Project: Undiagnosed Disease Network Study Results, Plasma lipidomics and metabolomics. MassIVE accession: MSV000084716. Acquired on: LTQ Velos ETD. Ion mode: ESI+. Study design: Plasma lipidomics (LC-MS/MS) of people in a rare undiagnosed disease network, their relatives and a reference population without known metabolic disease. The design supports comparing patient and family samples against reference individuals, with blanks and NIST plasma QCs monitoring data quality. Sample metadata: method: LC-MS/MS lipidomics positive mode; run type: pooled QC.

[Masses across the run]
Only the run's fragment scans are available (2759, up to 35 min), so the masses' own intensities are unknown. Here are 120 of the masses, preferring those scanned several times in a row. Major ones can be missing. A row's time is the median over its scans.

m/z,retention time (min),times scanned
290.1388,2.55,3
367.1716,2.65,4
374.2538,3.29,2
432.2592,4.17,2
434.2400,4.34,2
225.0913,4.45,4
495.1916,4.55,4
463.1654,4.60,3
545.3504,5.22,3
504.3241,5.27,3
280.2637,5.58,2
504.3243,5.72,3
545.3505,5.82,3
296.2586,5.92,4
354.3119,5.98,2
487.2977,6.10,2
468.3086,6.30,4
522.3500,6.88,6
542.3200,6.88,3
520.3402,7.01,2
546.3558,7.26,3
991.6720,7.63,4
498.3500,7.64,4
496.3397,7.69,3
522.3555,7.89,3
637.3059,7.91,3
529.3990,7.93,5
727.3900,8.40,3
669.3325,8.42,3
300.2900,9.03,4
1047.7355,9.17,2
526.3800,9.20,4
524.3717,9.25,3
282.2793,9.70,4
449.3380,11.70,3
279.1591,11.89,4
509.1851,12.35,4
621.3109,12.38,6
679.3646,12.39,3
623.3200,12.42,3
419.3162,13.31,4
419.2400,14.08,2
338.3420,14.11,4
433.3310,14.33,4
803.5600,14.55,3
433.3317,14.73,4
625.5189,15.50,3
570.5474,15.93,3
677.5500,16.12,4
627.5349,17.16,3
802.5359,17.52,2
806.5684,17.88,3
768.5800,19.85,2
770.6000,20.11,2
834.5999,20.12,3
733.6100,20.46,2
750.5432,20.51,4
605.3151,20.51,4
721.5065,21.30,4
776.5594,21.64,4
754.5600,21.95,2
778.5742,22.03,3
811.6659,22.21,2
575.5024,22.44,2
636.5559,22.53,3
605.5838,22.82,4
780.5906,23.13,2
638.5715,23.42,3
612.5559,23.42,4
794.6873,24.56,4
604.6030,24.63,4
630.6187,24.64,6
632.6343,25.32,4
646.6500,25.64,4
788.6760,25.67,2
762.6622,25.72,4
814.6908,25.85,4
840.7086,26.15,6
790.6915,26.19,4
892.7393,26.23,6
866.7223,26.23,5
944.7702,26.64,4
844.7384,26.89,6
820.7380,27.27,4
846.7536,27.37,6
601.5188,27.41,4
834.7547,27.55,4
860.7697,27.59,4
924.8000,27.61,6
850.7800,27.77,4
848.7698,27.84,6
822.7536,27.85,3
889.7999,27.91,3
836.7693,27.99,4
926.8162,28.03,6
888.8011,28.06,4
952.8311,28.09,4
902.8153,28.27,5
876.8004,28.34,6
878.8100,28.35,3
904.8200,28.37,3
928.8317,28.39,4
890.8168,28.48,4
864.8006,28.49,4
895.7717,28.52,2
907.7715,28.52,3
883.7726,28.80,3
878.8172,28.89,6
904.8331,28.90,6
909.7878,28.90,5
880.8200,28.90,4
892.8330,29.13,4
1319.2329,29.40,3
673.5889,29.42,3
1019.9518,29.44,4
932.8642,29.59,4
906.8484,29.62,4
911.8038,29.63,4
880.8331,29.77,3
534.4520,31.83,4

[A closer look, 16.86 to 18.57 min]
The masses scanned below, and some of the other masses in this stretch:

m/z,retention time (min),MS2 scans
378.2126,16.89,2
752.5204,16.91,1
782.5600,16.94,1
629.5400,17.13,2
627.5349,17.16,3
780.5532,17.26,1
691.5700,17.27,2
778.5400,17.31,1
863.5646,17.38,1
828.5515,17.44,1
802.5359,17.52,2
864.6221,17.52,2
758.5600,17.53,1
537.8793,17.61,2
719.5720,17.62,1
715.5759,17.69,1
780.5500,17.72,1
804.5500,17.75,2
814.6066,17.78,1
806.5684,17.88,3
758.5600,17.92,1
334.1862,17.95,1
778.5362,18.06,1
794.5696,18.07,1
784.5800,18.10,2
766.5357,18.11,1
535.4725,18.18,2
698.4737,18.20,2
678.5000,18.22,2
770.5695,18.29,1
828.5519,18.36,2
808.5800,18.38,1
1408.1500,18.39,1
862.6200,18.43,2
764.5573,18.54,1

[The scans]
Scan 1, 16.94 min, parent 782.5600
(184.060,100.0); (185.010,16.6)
A weak lead: PC 36:5, C44H78NO8P, [M+H]+. The selected precursor is its M+2 isotope peak.

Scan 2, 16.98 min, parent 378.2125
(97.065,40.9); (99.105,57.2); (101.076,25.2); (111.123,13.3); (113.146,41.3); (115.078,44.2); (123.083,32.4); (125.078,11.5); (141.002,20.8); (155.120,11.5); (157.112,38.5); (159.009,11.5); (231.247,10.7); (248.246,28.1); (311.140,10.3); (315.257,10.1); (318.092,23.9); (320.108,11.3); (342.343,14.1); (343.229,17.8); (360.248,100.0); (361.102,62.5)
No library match. Formula: undetermined. By mass alone: 97.065 C6H9O+.

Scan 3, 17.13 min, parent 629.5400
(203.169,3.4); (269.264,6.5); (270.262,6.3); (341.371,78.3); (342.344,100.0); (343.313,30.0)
Tentative composition C41H71O4+. The selected precursor is its M+2 isotope peak.

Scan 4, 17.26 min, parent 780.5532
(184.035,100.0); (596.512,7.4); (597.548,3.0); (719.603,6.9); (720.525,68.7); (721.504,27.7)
Ion formula C44H79NO8P+; adduct and structure open. This scan alone may not settle the call.

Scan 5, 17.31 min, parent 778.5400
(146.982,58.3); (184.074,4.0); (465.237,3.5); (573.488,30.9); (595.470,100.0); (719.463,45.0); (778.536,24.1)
Tentative composition C42H78NNaO8P+. Likely class: Glycerophospholipids.
Peaks:
- 778.536 = C42H78NNaO8P+ (precursor)
- 719.463 = C39H69NaO8P+ loss of C3H9N
- 146.982 = C2H5NaO4P+

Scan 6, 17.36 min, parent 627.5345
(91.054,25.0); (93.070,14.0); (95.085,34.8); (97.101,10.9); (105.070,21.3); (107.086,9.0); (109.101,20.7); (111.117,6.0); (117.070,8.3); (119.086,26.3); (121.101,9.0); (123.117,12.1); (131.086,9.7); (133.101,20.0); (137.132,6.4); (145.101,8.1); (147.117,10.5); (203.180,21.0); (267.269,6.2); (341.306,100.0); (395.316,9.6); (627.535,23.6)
Tentative composition C41H71O4+.
Peaks:
- 627.535 = C41H71O4+ (precursor)
- 395.316 = C24H43O4+
- 341.306 = C21H41O3+
- 267.269 = C18H35O+
- 203.180 = C15H23+
- 147.117 = C11H15+
- 145.101 = C11H13+
- 137.132 = C10H17+
- 133.101 = C10H13+
- 131.086 = C10H11+
- 123.117 = C9H15+
- 121.101 = C9H13+
- 119.086 = C9H11+
- 117.070 = C9H9+
- 111.117 = C8H15+
- 109.101 = C8H13+
- 107.086 = C8H11+
- 105.070 = C8H9+
- 97.101 = C7H13+
- 95.085 = C7H11+
- 93.070 = C7H9+
- 91.054 = C7H7+

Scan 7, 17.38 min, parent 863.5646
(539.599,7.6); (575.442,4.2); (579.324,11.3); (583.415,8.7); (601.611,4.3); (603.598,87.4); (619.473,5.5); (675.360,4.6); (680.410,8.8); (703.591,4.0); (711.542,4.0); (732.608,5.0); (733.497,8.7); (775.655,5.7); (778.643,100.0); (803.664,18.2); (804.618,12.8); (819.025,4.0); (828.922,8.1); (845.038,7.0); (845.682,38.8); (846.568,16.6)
Tentative composition C45H84O13P+. This scan alone may not settle the call. Some main peaks are unassigned, so the spectrum may be mixed.

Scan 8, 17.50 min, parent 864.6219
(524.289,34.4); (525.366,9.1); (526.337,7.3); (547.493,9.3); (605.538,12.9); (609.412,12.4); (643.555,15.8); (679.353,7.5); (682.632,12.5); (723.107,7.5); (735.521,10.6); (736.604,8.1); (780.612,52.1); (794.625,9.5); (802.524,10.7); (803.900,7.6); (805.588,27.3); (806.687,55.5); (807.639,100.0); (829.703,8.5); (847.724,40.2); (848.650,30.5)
Tentative composition C46H90NO11S+. This scan alone may not settle the call.

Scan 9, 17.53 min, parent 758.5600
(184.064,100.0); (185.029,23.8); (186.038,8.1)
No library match. Ranked ion formulas (unconfirmed): C42H80NO8S+, score 0.20.

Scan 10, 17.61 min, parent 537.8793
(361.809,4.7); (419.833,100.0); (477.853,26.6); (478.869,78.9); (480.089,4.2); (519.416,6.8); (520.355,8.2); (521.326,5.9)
Likely inorganic or metal-containing ion.

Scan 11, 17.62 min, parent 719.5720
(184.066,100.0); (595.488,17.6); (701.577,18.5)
Tentative composition C39H80N2O7P+. This scan alone may not settle the call.

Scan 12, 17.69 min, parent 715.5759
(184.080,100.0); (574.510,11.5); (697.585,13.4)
Tentative composition C40H80N2O6P+. This scan alone may not settle the call. Some main peaks are unassigned, so the spectrum may be mixed.

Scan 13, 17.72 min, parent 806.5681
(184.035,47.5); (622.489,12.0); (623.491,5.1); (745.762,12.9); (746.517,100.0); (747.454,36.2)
Tentative composition C46H81NO8P+. This scan alone may not settle the call.

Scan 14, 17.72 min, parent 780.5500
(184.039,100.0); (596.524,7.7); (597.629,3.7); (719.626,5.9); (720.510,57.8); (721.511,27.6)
Likely formula C44H78NO8P ([M+H]+, ion C44H79NO8P+). Likely class: Glycerophospholipids.
Peaks:
- 720.510 = C42H73O7P+•
- 596.524 = C36H70NO5+
- 184.039 = C11H6NO2+

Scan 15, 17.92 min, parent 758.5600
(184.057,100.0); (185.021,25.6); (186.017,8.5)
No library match. Ranked ion formulas (unconfirmed): C42H82NO6P2+, score 0.22.

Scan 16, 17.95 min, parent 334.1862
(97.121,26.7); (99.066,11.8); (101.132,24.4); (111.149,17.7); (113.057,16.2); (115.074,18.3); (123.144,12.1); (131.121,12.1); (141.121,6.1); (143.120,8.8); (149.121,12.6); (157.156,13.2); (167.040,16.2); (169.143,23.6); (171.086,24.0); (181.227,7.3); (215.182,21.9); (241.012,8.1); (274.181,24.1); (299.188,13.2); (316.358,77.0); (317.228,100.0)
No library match. Formula: undetermined. By mass alone: 101.132 C7H17+, 99.066 C3H7N4+.

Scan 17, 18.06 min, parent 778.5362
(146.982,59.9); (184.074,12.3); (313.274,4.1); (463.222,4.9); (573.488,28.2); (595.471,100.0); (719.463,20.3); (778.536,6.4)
Tentative composition C42H78NNaO8P+. Likely class: Glycerophospholipids.
Peaks:
- 778.536 = C42H78NNaO8P+ (precursor)
- 719.463 = C39H69NaO8P+ loss of C3H9N
- 463.222 = C23H37NaO6P+
- 313.274 = C19H37O3+
- 146.982 = C2H5NaO4P+

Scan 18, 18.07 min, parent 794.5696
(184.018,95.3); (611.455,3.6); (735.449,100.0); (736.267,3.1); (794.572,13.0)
Tentative composition C45H81NO8P+. Some main peaks are unassigned, so the spectrum may be mixed.

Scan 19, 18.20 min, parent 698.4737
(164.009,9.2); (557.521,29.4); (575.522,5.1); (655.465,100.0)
Likely formula C36H70NO8P ([M+Na]+, ion C36H70NNaO8P+). Likely class: Glycerophospholipids. This scan alone may not settle the call.
Peaks:
- 655.465 = C35H69NaO7P+ loss of HNCO
- 164.009 = C2H8NNaO4P+

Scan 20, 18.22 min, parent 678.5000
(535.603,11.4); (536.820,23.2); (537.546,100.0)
Likely inorganic or metal-containing ion. This scan alone may not settle the call.

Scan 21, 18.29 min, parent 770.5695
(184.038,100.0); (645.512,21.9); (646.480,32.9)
Tentative composition C43H81NO8P+.
Peaks:
- 646.480 = C35H69NO7P+
- 184.038 = C4H11NO5P+

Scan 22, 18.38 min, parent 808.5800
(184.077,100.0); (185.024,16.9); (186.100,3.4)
Tentative composition C46H81NO8P+. The selected precursor is its M+2 isotope peak.

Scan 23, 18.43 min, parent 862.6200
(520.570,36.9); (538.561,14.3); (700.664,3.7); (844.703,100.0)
Tentative composition C46H88NO13+. This scan alone may not settle the call. Some main peaks are unassigned, so the spectrum may be mixed.

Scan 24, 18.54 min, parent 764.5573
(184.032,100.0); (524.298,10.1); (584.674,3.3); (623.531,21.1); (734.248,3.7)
Likely the lipid PC O-36:6 (C44H78NO7P, [M+H]+). This scan alone may not settle the call.

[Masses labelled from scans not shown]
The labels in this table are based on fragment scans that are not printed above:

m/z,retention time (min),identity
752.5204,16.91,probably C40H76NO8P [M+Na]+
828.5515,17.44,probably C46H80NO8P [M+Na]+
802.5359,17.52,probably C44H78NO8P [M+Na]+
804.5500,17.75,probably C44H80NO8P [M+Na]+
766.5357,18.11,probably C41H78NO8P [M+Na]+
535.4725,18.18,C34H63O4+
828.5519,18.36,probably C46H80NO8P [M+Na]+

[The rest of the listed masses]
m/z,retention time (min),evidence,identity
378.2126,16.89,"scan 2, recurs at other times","unknown (perhaps background, or a peak's tail)"
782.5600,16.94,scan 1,perhaps an isotope peak of C44H79NO8P+
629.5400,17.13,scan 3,perhaps an isotope peak of C41H71O4+
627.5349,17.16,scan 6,tentatively C41H71O4+
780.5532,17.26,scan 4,probably C44H79NO8P+
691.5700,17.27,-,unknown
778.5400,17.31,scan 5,tentatively C42H78NNaO8P+
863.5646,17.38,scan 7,tentatively C45H84O13P+ (the spectrum may be mixed)
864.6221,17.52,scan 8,tentatively C46H90NO11S+
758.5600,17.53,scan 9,unknown
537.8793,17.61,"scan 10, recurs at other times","probably an inorganic or metal-containing ion (perhaps background, or a peak's tail)"
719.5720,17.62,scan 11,tentatively C39H80N2O7P+
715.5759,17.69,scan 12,tentatively C40H80N2O6P+ (the spectrum may be mixed)
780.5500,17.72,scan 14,probably C44H78NO8P [M+H]+
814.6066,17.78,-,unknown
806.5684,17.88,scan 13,tentatively C46H81NO8P+
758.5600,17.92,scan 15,unknown
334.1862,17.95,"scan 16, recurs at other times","unknown (perhaps background, or a peak's tail)"
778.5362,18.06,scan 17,tentatively C42H78NNaO8P+
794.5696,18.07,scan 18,tentatively C45H81NO8P+ (the spectrum may be mixed)
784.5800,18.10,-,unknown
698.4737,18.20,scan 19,probably C36H70NO8P [M+Na]+
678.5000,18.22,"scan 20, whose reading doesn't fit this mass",unknown
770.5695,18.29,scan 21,tentatively C43H81NO8P+
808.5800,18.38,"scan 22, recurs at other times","perhaps an isotope peak of C46H81NO8P+ (perhaps background, or a peak's tail)"
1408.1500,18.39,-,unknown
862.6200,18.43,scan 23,tentatively C46H88NO13+ (the spectrum may be mixed)
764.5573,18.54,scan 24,"likely PC O-36:6, C44H78NO7P [M+H]+"